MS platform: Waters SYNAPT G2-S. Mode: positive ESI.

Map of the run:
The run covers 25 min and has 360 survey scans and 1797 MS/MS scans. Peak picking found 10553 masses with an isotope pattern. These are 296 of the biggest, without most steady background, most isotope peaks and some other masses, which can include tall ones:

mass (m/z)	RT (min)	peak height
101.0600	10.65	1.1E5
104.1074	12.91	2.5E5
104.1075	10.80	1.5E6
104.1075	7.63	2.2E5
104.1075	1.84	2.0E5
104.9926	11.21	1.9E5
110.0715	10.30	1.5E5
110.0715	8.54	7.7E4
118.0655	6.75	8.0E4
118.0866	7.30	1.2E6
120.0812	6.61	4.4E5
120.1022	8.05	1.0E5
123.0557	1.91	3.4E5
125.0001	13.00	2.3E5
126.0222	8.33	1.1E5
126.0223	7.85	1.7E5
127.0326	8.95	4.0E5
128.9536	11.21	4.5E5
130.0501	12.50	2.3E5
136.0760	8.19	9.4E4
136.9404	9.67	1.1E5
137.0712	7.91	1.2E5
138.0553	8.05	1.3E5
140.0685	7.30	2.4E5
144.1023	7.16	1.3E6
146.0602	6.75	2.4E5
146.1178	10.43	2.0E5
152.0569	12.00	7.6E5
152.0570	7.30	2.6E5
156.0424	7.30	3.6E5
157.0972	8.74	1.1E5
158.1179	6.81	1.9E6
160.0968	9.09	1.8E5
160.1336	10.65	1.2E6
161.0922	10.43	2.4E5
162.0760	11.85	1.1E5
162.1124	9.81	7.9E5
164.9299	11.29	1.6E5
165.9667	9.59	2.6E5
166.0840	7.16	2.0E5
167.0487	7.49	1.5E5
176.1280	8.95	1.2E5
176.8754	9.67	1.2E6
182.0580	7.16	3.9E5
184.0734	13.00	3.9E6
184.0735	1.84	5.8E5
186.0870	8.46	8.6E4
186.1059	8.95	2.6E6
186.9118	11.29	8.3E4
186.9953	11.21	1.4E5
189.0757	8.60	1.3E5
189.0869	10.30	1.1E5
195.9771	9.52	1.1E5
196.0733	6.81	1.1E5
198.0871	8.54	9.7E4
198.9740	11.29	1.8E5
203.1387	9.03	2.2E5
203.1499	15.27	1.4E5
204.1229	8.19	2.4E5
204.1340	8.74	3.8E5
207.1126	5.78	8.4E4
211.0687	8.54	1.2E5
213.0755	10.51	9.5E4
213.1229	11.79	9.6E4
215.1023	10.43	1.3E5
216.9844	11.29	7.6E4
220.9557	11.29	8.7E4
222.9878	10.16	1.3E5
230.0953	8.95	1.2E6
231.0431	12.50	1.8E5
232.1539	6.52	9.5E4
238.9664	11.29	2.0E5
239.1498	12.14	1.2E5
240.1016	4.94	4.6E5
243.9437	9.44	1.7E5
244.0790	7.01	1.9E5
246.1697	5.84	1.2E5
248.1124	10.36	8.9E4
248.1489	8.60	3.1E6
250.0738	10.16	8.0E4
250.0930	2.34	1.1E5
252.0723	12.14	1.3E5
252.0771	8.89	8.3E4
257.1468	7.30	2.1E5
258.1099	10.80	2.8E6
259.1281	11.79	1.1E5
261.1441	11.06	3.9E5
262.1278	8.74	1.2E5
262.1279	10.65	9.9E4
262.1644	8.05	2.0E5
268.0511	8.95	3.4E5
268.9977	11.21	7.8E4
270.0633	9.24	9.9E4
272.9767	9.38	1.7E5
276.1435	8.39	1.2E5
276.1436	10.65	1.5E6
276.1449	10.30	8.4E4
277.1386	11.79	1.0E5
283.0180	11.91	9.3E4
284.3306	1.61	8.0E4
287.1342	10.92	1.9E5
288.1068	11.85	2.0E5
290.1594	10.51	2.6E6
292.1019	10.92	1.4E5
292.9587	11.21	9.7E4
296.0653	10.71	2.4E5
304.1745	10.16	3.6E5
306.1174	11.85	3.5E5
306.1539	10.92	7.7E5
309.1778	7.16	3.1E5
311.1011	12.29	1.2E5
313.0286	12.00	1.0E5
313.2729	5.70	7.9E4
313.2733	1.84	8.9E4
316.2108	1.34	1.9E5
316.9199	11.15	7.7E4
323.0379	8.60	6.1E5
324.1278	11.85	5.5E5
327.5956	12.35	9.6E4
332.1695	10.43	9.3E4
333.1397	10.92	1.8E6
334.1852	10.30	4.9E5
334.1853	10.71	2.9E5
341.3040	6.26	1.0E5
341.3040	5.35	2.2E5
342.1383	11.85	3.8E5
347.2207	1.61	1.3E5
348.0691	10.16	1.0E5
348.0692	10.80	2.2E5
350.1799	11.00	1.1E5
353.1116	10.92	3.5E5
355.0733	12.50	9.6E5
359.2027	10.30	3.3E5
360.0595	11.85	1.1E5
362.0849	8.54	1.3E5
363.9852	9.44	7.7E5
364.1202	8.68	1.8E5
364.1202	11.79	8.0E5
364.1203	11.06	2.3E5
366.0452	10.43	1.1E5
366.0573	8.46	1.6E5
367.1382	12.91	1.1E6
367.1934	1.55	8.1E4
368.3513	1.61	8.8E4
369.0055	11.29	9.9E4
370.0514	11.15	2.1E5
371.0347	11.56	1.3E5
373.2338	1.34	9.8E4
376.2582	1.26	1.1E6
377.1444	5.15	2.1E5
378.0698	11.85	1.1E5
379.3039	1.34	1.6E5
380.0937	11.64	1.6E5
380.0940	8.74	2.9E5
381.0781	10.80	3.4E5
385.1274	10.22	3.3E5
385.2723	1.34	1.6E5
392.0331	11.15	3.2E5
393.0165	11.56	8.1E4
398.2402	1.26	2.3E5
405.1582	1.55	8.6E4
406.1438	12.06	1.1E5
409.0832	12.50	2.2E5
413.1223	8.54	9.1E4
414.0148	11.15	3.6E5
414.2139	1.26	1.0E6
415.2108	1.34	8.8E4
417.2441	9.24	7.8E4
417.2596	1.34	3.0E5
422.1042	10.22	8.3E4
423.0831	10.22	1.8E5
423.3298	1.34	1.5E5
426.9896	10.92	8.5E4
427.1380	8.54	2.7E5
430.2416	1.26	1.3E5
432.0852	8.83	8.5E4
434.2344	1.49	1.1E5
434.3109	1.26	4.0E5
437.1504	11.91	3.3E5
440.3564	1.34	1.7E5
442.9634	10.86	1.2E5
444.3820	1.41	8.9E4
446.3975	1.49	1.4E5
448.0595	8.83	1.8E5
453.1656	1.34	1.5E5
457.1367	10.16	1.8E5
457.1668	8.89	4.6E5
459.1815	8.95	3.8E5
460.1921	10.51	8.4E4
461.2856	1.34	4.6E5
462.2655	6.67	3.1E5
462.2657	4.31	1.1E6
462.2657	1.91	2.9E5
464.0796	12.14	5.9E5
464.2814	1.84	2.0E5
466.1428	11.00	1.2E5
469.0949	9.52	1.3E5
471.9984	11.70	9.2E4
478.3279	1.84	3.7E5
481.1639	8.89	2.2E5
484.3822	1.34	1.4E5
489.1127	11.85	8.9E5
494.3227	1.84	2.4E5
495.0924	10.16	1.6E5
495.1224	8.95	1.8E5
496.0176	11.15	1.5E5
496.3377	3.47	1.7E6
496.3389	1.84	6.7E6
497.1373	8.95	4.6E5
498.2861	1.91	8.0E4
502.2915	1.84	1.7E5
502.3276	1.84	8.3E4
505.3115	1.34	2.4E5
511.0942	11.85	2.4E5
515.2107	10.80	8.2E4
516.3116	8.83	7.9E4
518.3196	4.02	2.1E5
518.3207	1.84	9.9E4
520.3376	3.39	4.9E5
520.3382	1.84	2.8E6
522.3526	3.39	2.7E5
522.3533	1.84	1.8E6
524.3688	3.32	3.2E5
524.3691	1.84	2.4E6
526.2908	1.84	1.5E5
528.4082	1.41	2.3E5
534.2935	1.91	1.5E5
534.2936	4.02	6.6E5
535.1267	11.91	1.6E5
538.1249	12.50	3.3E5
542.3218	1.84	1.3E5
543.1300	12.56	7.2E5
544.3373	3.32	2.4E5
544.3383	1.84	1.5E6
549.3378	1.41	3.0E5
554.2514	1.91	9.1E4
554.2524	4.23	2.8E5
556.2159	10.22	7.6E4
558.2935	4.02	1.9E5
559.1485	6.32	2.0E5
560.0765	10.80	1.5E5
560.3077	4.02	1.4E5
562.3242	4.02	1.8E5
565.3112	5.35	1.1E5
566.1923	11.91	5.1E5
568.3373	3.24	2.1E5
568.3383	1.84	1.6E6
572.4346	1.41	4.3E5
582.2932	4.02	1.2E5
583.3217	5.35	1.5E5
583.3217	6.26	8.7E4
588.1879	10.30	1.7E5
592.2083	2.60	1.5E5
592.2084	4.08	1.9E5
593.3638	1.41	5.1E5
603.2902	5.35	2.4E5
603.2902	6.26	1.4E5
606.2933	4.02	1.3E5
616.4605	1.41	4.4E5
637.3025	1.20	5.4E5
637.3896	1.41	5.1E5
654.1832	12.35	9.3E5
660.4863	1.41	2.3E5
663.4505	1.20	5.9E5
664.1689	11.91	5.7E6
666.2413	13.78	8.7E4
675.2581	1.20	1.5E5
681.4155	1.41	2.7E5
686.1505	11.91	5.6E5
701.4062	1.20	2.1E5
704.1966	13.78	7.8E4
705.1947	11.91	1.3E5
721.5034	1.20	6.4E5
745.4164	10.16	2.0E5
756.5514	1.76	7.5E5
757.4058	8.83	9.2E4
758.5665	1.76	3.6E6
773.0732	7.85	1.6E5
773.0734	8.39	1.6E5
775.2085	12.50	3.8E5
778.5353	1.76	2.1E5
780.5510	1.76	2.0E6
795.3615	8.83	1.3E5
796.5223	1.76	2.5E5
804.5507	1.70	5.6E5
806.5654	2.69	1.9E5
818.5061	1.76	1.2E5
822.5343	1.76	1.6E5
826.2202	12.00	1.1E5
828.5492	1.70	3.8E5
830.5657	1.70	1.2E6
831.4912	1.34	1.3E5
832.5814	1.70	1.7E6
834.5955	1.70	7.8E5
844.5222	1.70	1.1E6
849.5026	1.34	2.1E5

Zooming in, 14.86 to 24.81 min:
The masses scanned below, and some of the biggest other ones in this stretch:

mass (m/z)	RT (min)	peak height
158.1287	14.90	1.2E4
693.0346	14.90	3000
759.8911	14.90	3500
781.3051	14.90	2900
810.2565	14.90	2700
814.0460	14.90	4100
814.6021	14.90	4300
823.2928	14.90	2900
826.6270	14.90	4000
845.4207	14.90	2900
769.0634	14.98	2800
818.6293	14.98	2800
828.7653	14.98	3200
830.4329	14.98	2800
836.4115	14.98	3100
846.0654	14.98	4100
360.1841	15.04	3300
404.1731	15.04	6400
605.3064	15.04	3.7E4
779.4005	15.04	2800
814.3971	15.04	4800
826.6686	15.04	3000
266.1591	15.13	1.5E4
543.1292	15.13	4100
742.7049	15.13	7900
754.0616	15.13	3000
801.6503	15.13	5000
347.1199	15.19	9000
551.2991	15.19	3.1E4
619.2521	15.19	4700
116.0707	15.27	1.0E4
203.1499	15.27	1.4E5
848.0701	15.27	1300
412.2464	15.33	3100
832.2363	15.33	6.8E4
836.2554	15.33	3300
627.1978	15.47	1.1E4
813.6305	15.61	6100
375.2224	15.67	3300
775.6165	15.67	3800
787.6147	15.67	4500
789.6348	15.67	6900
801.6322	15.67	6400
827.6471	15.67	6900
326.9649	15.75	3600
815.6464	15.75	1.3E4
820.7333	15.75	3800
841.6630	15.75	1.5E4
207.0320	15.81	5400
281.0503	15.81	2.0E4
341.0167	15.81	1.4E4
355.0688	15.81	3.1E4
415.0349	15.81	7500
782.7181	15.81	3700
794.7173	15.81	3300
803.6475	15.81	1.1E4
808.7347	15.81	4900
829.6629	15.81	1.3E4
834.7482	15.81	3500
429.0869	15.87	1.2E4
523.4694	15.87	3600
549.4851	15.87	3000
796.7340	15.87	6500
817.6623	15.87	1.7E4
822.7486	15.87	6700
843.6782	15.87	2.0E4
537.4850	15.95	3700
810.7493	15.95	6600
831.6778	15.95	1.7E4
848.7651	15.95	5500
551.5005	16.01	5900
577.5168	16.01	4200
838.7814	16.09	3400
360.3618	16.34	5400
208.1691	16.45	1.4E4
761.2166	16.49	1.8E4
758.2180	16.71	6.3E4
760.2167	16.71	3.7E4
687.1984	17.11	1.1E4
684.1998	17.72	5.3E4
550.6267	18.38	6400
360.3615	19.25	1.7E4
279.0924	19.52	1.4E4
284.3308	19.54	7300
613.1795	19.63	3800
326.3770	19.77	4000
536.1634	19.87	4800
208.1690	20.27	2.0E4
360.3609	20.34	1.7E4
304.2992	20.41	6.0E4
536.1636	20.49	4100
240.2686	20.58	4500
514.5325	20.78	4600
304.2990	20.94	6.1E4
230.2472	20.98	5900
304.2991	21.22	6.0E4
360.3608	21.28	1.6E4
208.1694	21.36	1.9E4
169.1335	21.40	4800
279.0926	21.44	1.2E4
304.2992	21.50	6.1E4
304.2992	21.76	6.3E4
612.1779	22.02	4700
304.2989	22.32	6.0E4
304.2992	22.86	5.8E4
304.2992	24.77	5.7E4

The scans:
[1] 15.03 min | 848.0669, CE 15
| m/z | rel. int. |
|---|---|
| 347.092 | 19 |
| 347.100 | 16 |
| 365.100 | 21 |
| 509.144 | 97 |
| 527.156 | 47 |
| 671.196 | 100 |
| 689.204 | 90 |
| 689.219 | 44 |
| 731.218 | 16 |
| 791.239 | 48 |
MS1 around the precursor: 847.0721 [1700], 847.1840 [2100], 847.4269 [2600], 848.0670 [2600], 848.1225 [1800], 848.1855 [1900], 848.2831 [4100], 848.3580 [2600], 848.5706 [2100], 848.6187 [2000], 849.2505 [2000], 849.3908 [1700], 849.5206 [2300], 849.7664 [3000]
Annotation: Unknown. The spectrum may be mixed.

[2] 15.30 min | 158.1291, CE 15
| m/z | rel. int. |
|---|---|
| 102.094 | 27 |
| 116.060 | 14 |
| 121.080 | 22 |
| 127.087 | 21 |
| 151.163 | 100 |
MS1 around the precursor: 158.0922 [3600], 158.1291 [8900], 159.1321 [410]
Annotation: Precursor loses CH5N to 127.087. Low-mass fragments fit 127.087 C6H11N2O+.

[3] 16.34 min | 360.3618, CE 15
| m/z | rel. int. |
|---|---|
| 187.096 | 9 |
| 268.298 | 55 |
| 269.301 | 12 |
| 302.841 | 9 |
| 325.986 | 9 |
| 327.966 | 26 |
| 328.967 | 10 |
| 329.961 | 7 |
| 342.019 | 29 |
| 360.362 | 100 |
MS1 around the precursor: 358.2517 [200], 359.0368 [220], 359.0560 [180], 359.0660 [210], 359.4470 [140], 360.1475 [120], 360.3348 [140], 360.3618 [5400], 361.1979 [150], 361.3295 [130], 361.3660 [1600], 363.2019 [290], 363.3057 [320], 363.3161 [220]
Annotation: Best ion formula, uncertain: C25H46N+.

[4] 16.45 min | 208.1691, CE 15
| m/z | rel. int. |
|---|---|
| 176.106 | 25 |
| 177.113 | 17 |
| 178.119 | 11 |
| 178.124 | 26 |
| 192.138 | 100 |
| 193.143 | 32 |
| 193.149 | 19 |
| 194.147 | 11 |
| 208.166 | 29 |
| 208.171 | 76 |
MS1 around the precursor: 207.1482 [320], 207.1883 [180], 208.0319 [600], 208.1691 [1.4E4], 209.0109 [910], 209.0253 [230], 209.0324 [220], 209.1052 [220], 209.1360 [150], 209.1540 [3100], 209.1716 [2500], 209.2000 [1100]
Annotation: Composition C13H22NO+; not identified further. Another ion of the same compound would help confirm this.
Peaks:
- 178.124 C11H16NO+ (C2H6 lost)
- 192.138 C12H18NO+ (CH4 lost)
- 208.171 C13H22NO+ (precursor)

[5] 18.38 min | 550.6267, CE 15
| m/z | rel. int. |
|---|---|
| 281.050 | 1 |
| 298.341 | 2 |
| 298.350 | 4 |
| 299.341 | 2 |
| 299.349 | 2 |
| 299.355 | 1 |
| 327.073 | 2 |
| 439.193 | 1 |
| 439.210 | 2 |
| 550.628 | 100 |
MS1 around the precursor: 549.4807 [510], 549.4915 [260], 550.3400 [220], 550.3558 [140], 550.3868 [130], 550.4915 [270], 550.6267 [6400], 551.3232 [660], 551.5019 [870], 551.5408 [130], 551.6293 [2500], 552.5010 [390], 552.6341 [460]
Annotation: Best ion formula, uncertain: C38H80N+.

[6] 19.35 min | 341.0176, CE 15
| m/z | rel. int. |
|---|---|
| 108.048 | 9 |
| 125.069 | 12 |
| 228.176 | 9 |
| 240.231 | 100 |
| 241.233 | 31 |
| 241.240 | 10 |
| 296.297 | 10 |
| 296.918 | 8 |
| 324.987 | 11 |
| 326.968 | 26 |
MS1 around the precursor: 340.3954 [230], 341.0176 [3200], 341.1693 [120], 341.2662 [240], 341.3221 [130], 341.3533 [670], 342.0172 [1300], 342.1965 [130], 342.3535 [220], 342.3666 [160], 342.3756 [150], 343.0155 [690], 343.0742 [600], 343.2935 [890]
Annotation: Not annotated. The spectrum may be mixed.

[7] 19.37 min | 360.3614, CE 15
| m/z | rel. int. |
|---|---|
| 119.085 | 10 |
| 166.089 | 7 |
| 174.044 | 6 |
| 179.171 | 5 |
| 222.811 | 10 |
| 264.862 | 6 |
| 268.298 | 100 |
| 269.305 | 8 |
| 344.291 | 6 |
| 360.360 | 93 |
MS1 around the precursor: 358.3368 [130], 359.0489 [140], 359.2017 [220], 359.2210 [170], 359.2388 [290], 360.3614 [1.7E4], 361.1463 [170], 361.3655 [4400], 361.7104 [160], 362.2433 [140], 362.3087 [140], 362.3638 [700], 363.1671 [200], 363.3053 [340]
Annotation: Composition C25H46N+; not identified further.

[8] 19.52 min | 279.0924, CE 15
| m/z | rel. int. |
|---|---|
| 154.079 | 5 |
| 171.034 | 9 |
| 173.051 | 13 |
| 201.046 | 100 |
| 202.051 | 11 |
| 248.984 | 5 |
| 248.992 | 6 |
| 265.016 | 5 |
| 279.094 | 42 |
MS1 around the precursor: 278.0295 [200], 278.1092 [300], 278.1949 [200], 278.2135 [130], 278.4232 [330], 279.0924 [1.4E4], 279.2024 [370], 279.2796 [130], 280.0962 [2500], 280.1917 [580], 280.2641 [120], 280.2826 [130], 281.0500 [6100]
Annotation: [M+H]+ of C18H15OP; best candidate, uncertain: Triphenylphosphine oxide, O=P(c1ccccc1)(c1ccccc1)c1ccccc1. Class: Benzene and substituted derivatives. A better scan would help confirm this.
Candidates for C18H15OP [M+H]+, with the chance of each:
- Triphenylphosphine oxide, O=P(c1ccccc1)(c1ccccc1)c1ccccc1: 0.52
- not listed: 0.48
Peaks:
- 201.046 C12H10OP+ (C6H6 lost)
- 279.094 C18H16OP+ (precursor)

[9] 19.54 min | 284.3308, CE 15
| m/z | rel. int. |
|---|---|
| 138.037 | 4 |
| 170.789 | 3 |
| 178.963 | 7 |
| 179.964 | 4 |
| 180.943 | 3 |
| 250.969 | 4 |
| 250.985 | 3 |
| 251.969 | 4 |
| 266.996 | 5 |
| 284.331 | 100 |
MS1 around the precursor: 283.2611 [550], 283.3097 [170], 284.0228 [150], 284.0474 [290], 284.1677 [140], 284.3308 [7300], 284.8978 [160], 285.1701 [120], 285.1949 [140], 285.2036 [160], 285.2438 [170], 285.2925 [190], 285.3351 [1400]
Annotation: Best ion formula, uncertain: C19H42N+. A better scan would help confirm this.

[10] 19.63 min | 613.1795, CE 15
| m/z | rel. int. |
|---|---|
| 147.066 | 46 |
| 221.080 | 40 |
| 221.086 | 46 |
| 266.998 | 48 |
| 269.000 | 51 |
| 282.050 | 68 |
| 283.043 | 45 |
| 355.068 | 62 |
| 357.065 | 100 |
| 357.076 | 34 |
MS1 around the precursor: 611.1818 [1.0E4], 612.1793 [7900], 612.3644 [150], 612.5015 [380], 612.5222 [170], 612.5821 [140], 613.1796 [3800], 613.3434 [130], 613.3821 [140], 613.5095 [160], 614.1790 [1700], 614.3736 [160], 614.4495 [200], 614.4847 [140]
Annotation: Formula candidates: C25H33N4O12S+ 0.10.

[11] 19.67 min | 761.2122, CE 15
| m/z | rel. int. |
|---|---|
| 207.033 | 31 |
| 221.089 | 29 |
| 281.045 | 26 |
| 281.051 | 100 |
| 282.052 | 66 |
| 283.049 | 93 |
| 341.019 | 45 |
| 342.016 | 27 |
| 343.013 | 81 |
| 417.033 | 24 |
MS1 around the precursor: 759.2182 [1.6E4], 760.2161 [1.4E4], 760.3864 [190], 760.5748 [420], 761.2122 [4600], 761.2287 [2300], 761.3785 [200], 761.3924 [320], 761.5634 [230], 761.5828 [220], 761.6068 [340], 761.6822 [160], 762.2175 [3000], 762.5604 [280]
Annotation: Likely siloxane background ion. A better scan would help confirm this. The spectrum may be mixed.

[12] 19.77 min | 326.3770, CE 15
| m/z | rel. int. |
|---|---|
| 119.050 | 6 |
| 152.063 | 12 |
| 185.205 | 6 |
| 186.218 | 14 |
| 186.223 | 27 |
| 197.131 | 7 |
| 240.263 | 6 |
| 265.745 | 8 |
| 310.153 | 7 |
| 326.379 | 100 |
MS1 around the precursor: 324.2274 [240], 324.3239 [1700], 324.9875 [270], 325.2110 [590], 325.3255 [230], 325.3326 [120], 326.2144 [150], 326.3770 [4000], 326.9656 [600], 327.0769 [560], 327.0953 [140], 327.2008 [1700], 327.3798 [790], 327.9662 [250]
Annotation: Best ion formula, uncertain: C22H48N+.

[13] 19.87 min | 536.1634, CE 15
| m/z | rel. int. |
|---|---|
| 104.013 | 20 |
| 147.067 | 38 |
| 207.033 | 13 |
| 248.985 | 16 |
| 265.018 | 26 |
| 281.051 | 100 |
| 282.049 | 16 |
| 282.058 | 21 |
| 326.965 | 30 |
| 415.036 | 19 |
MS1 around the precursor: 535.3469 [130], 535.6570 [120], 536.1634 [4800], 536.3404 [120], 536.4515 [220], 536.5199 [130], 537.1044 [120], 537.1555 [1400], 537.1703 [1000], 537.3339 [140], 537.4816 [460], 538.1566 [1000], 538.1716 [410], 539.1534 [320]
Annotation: Likely siloxane background ion.

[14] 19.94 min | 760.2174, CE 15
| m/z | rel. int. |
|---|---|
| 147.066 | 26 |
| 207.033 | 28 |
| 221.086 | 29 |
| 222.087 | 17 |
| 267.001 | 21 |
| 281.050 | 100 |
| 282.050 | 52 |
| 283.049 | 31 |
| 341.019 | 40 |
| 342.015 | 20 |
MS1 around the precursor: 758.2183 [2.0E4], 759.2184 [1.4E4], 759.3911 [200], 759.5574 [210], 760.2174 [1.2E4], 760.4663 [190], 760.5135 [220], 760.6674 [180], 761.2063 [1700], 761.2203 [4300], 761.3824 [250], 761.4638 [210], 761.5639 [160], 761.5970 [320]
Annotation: Likely siloxane background ion.

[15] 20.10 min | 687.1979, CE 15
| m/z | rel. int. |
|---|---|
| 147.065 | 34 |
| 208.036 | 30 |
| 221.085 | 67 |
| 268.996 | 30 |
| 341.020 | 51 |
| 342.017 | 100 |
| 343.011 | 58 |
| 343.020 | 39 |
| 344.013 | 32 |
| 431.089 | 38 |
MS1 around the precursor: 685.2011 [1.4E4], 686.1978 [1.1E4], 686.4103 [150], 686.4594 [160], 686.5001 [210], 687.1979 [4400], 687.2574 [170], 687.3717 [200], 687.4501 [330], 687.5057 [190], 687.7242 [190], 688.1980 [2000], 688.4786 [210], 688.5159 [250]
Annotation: Formula candidates: C25H40N2O18P+ 0.15.

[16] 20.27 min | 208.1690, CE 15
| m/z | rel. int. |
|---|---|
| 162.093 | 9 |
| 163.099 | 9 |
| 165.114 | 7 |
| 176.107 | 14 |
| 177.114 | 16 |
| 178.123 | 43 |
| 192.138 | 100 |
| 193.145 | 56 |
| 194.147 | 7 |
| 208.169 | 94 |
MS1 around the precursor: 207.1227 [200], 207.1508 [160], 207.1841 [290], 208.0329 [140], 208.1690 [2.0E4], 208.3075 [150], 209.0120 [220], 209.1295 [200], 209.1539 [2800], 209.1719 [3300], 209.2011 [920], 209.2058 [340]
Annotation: Composition C13H22NO+; not identified further. Another ion of the same compound would help confirm this.
Peaks:
- 178.123 C11H16NO+ (C2H6 lost)
- 192.138 C12H18NO+ (CH4 lost)
- 208.169 C13H22NO+ (precursor)

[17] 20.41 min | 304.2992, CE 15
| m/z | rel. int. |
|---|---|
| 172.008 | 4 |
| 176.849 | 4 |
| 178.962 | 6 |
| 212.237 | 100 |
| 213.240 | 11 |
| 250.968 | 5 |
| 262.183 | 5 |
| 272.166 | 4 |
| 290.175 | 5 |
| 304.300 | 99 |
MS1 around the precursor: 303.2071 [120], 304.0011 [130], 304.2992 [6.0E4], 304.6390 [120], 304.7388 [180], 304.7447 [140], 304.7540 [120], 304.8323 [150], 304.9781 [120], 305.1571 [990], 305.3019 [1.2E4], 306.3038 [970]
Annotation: Benzododecinium, CCCCCCCCCCCC[N+](C)(C)Cc1ccccc1 or a close isomer (C21H38N, [M]+). Class: Benzene and substituted derivatives.
Peaks:
- 212.237 C14H30N+ (C7H8 lost)
- 304.300 C21H38N+ (precursor)

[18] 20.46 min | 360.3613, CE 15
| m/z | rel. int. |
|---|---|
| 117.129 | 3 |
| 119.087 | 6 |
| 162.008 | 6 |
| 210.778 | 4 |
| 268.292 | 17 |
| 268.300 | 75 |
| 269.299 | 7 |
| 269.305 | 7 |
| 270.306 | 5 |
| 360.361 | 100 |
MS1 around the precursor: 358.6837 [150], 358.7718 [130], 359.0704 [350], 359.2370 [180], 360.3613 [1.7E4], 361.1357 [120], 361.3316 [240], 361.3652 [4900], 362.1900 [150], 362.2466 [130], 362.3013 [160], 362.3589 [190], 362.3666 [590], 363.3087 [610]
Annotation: Tentatively Cetalkonium, CCCCCCCCCCCCCCCC[N+](C)(C)Cc1ccccc1 or a related isomer (C25H46N, [M]+). Class: Benzene and substituted derivatives.
Peaks:
- 268.300 C18H38N+ (C7H8 lost)
- 360.361 C25H46N+ (precursor)

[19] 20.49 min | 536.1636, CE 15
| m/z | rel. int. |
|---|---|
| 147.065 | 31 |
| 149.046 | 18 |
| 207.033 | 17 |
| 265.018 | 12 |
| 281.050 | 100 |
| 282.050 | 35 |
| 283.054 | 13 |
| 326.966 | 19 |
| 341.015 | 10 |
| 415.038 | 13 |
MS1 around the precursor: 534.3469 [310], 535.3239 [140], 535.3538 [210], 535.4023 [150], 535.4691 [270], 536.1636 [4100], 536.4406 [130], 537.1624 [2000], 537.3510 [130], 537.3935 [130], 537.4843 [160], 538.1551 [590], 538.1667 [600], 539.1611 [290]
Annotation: Likely siloxane background ion.

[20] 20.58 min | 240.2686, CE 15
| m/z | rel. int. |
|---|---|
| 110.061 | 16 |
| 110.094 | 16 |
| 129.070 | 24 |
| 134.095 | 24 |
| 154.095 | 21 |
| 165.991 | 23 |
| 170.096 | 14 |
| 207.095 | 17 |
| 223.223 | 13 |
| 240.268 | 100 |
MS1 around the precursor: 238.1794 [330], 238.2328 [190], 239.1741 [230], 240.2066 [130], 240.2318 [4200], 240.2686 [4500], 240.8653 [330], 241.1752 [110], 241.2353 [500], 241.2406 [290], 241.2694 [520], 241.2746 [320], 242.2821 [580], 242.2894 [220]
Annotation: Best ion formula, uncertain: C16H34N+. Possibly formed in the source. Some main peaks are unassigned, so the spectrum may be mixed. The spectrum may be mixed.

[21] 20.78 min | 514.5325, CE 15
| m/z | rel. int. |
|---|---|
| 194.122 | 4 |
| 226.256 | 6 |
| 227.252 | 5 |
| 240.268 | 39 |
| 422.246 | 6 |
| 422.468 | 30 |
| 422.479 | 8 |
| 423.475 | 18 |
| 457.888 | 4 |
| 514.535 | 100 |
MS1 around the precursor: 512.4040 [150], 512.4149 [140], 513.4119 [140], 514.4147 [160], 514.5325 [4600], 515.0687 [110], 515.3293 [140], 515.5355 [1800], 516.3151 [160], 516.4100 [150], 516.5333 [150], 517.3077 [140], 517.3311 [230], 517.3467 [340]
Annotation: Best ion formula, uncertain: C36H68N+.

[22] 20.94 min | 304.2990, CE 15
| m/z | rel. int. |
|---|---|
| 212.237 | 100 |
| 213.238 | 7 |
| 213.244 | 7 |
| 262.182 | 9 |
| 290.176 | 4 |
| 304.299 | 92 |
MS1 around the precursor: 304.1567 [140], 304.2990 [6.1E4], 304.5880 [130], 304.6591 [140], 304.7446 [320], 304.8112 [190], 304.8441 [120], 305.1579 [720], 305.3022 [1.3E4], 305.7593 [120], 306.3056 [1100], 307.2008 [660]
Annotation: Benzododecinium, CCCCCCCCCCCC[N+](C)(C)Cc1ccccc1 or a close isomer (C21H38N, [M]+). Class: Benzene and substituted derivatives.
Peaks:
- 212.237 C14H30N+ (C7H8 lost)
- 304.299 C21H38N+ (precursor)

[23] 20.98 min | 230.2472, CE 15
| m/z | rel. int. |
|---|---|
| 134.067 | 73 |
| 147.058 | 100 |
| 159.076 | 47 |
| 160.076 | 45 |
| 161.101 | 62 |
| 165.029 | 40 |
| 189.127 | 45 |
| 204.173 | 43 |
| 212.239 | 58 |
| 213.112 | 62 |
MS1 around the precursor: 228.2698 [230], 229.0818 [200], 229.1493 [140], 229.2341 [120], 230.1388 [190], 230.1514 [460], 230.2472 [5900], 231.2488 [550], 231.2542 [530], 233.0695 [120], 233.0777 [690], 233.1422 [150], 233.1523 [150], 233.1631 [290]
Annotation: Best ion formula, uncertain: C14H32NO+. Some main peaks are unassigned, so the spectrum may be mixed.

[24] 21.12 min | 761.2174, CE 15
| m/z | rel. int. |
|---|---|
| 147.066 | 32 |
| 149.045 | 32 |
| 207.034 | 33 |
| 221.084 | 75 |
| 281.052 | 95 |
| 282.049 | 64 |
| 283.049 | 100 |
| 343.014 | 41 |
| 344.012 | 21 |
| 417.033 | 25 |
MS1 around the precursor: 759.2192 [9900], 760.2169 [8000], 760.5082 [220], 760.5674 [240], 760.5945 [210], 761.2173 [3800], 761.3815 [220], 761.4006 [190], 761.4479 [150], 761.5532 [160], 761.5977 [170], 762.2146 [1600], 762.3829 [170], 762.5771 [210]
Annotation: Likely siloxane background ion. A better scan would help confirm this.

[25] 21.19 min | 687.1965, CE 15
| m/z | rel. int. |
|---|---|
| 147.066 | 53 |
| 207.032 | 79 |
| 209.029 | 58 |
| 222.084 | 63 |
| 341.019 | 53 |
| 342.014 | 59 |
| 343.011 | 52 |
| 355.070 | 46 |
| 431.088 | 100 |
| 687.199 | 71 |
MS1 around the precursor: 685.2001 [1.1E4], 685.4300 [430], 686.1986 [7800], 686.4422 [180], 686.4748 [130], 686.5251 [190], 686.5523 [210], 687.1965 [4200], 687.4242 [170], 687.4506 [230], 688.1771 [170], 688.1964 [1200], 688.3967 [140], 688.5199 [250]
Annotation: Likely siloxane background ion. A better scan would help confirm this.

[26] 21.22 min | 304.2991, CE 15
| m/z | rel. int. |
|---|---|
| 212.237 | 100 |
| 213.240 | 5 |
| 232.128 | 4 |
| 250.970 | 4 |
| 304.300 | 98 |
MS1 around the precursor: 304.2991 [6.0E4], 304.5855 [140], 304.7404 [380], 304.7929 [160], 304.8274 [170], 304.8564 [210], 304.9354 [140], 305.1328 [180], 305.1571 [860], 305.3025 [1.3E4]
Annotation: Benzododecinium, CCCCCCCCCCCC[N+](C)(C)Cc1ccccc1 or a close isomer (C21H38N, [M]+).

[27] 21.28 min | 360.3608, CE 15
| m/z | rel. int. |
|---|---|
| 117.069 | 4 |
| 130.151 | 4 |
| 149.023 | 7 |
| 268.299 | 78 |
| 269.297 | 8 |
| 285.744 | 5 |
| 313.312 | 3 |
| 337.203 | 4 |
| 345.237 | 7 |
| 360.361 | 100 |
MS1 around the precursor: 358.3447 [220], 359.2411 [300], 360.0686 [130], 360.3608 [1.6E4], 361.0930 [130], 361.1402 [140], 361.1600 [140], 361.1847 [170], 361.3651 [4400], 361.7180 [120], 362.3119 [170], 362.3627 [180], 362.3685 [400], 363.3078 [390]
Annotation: Tentatively Cetalkonium, CCCCCCCCCCCCCCCC[N+](C)(C)Cc1ccccc1 or a related isomer (C25H46N, [M]+). Class: Benzene and substituted derivatives.
Peaks:
- 268.299 C18H38N+ (C7H8 lost)
- 360.361 C25H46N+ (precursor)

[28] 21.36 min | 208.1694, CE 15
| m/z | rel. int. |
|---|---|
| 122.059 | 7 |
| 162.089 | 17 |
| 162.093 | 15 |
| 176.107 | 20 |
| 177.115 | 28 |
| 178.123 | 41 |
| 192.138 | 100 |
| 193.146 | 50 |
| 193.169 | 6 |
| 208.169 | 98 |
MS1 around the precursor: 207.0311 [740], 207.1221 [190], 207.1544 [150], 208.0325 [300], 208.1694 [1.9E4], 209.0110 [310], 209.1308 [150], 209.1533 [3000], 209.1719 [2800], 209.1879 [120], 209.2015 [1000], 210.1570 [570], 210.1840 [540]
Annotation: Best ion formula, uncertain: C13H22NO+.
Candidates for C13H21NO [M+H]+, with the chance of each:
- CC(C)(C)c1ccc(O)c(C(C)(C)C)n1 (in silico): 0.13
- not listed: 0.87
Peaks:
- 178.123 C11H16NO+ (C2H6 lost)
- 192.138 C12H18NO+ (CH4 lost)
- 193.146 C12H19NO+•
- 208.169 C13H22NO+ (precursor)

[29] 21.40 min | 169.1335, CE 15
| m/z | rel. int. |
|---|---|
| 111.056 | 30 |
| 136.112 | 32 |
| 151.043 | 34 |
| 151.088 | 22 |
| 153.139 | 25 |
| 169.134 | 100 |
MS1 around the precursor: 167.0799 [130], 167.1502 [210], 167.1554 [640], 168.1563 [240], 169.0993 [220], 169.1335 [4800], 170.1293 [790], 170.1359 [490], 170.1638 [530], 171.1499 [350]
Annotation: Best ion formula, uncertain: C9H17N2O+. A better scan would help confirm this.

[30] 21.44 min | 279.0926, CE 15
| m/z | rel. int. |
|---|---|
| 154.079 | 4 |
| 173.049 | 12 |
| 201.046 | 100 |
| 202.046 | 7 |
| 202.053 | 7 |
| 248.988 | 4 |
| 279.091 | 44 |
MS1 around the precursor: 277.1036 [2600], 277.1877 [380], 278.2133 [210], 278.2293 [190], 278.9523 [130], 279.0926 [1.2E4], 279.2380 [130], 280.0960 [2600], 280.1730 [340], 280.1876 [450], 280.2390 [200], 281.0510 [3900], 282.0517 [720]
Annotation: [M+H]+ of C18H15OP; best candidate, uncertain: Triphenylphosphine oxide, O=P(c1ccccc1)(c1ccccc1)c1ccccc1. A better scan would help confirm this.
Candidates for C18H15OP [M+H]+, with the chance of each:
- Triphenylphosphine oxide, O=P(c1ccccc1)(c1ccccc1)c1ccccc1: 0.69
- not listed: 0.31
Peaks:
- 201.046 C12H10OP+ (C6H6 lost)
- 279.091 C18H16OP+ (precursor)

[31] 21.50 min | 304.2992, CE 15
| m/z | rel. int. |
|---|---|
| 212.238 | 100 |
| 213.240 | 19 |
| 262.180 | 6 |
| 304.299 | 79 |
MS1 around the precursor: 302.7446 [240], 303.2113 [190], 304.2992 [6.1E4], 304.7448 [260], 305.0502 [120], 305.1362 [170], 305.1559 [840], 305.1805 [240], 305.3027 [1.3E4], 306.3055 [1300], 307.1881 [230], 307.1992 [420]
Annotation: Benzododecinium, CCCCCCCCCCCC[N+](C)(C)Cc1ccccc1 or a close isomer (C21H38N, [M]+). Class: Benzene and substituted derivatives.
Peaks:
- 212.238 C14H30N+ (C7H8 lost)
- 304.299 C21H38N+ (precursor)

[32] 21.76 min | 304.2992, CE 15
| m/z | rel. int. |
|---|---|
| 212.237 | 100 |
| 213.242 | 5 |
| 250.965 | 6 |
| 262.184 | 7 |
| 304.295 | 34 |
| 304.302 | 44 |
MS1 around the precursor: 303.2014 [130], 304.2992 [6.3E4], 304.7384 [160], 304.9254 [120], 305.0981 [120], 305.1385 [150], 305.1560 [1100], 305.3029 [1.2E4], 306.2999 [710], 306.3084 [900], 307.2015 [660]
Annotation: Benzododecinium, CCCCCCCCCCCC[N+](C)(C)Cc1ccccc1 or a close isomer (C21H38N, [M]+). Class: Benzene and substituted derivatives.
Peaks:
- 212.237 C14H30N+ (C7H8 lost)
- 304.302 C21H38N+ (precursor)

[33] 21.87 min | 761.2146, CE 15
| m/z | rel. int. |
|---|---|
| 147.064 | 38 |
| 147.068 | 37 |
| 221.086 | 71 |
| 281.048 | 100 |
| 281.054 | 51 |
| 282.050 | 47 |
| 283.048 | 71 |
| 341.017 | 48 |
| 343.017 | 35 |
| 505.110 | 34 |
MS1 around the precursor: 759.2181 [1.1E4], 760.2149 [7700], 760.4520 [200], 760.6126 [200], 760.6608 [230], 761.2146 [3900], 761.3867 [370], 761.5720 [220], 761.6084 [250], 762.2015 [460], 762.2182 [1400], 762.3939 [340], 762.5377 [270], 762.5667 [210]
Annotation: Likely siloxane background ion. A better scan would help confirm this.

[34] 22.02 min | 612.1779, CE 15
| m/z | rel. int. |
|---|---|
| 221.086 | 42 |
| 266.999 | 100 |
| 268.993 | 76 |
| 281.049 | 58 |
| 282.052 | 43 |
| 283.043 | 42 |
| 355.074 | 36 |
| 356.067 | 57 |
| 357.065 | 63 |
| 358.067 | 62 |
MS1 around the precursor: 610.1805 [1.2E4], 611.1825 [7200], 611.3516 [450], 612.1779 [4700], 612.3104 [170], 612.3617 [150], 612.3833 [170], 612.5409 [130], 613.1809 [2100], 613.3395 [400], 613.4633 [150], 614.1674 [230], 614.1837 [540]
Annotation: Likely siloxane background ion. A better scan would help confirm this.

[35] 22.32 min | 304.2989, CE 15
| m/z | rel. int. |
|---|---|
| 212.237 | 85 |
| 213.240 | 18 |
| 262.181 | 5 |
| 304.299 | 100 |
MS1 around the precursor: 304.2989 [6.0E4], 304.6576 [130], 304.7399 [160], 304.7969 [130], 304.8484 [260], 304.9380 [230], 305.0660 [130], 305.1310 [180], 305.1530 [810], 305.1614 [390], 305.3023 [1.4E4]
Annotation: Benzododecinium, CCCCCCCCCCCC[N+](C)(C)Cc1ccccc1 or a close isomer (C21H38N, [M]+). Class: Benzene and substituted derivatives.
Peaks:
- 212.237 C14H30N+ (C7H8 lost)
- 304.299 C21H38N+ (precursor)

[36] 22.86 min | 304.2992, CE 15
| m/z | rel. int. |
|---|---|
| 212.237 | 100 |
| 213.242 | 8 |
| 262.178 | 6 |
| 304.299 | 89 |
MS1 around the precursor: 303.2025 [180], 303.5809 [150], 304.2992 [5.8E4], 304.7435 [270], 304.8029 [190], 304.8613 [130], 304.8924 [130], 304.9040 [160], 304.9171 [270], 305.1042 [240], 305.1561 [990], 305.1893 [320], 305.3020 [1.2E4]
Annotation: Benzododecinium, CCCCCCCCCCCC[N+](C)(C)Cc1ccccc1 or a close isomer (C21H38N, [M]+). Class: Benzene and substituted derivatives.
Peaks:
- 212.237 C14H30N+ (C7H8 lost)
- 304.299 C21H38N+ (precursor)

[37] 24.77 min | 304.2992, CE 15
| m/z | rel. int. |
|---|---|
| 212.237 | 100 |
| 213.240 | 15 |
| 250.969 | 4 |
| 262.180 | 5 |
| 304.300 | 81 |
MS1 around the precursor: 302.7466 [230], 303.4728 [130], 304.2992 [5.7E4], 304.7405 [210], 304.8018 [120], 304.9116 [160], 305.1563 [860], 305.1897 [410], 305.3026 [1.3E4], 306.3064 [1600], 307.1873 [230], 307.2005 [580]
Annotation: Benzododecinium, CCCCCCCCCCCC[N+](C)(C)Cc1ccccc1 or a close isomer (C21H38N, [M]+). Class: Benzene and substituted derivatives.
Peaks:
- 212.237 C14H30N+ (C7H8 lost)
- 304.300 C21H38N+ (precursor)

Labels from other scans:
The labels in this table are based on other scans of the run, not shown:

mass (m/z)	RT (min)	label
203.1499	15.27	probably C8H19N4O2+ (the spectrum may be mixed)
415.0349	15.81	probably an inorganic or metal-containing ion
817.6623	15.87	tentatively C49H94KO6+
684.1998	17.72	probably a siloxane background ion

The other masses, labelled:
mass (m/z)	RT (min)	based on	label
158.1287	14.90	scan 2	unassigned
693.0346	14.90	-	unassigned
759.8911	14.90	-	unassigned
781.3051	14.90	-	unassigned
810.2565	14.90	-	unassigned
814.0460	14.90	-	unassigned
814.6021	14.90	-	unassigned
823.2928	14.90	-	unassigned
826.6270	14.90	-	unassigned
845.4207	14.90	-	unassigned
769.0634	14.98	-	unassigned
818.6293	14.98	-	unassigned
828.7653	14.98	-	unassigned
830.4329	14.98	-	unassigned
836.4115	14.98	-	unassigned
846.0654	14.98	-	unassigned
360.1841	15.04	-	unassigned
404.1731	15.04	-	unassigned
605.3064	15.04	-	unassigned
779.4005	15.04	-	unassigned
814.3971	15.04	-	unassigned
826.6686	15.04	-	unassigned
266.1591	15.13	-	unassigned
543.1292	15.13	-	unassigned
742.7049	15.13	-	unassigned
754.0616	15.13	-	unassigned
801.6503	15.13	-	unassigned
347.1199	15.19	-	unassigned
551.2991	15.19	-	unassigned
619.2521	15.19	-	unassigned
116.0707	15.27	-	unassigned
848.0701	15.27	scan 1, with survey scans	probably an isotope peak of 847.5574
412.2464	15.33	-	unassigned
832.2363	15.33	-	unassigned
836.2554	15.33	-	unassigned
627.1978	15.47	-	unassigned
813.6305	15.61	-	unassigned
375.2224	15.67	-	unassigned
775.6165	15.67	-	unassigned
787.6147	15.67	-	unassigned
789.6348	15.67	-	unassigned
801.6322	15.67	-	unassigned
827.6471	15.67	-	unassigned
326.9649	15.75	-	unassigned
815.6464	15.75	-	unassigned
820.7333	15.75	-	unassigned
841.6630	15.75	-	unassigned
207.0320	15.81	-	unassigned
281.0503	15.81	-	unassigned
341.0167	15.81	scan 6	unassigned
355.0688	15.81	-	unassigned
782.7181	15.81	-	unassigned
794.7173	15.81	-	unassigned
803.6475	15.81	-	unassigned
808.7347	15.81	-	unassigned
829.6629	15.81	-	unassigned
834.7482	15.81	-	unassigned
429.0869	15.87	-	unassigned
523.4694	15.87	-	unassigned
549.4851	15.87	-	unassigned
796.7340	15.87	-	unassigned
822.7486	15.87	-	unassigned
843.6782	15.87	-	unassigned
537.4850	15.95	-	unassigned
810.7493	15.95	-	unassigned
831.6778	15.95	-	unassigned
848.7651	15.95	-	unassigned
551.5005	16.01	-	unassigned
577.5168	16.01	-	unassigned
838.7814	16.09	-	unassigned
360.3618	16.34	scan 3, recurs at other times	tentatively C25H46N+ (perhaps background, or a peak's tail)
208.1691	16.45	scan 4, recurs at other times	probably C13H22NO+ (perhaps background, or a peak's tail)
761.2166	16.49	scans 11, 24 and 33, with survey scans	probably an isotope peak of 758.2180
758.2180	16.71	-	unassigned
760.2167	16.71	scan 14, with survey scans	probably an isotope peak of 758.2180
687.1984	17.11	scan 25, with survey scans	probably an isotope peak of 684.1998
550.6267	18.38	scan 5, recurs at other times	tentatively C38H80N+ (perhaps background, or a peak's tail)
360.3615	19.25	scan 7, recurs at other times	probably C25H46N+ (perhaps background, or a peak's tail)
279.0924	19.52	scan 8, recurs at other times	tentatively Triphenylphosphine oxide, C18H15OP [M+H]+, usually a lab contaminant (perhaps background, or a peak's tail)
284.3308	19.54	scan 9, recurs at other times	tentatively C19H42N+ (perhaps background, or a peak's tail)
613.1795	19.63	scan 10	unassigned
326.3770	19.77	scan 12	tentatively C22H48N+
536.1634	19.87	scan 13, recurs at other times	probably a siloxane background ion (perhaps background, or a peak's tail)
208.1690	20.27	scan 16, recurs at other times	probably C13H22NO+ (perhaps background, or a peak's tail)
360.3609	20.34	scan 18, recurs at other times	tentatively Cetalkonium or an isomer, C25H46N [M]+, usually a lab contaminant (perhaps background, or a peak's tail)
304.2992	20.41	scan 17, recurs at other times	Benzododecinium or an isomer, C21H38N [M]+, usually a lab contaminant (perhaps background, or a peak's tail)
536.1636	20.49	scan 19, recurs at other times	probably a siloxane background ion (perhaps background, or a peak's tail)
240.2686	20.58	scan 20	tentatively C16H34N+ (the spectrum may be mixed)
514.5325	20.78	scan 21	tentatively C36H68N+
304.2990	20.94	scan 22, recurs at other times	Benzododecinium or an isomer, C21H38N [M]+, usually a lab contaminant (perhaps background, or a peak's tail)
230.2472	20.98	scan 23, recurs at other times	tentatively C14H32NO+ (the spectrum may be mixed) (perhaps background, or a peak's tail)
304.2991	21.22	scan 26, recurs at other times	likely Benzododecinium or an isomer, C21H38N [M]+, usually a lab contaminant (perhaps background, or a peak's tail)
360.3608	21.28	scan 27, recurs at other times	tentatively Cetalkonium or an isomer, C25H46N [M]+, usually a lab contaminant (perhaps background, or a peak's tail)
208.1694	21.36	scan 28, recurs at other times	tentatively C13H22NO+ (perhaps background, or a peak's tail)
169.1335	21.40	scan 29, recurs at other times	tentatively C9H17N2O+ (perhaps background, or a peak's tail)
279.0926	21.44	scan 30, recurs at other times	tentatively Triphenylphosphine oxide, C18H15OP [M+H]+, usually a lab contaminant (perhaps background, or a peak's tail)
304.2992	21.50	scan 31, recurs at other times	Benzododecinium or an isomer, C21H38N [M]+, usually a lab contaminant (perhaps background, or a peak's tail)
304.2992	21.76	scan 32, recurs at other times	Benzododecinium or an isomer, C21H38N [M]+, usually a lab contaminant (perhaps background, or a peak's tail)
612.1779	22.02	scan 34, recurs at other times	probably a siloxane background ion (perhaps background, or a peak's tail)
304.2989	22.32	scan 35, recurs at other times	Benzododecinium or an isomer, C21H38N [M]+, usually a lab contaminant (perhaps background, or a peak's tail)
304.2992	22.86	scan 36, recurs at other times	Benzododecinium or an isomer, C21H38N [M]+, usually a lab contaminant (perhaps background, or a peak's tail)
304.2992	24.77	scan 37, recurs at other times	Benzododecinium or an isomer, C21H38N [M]+, usually a lab contaminant (perhaps background, or a peak's tail)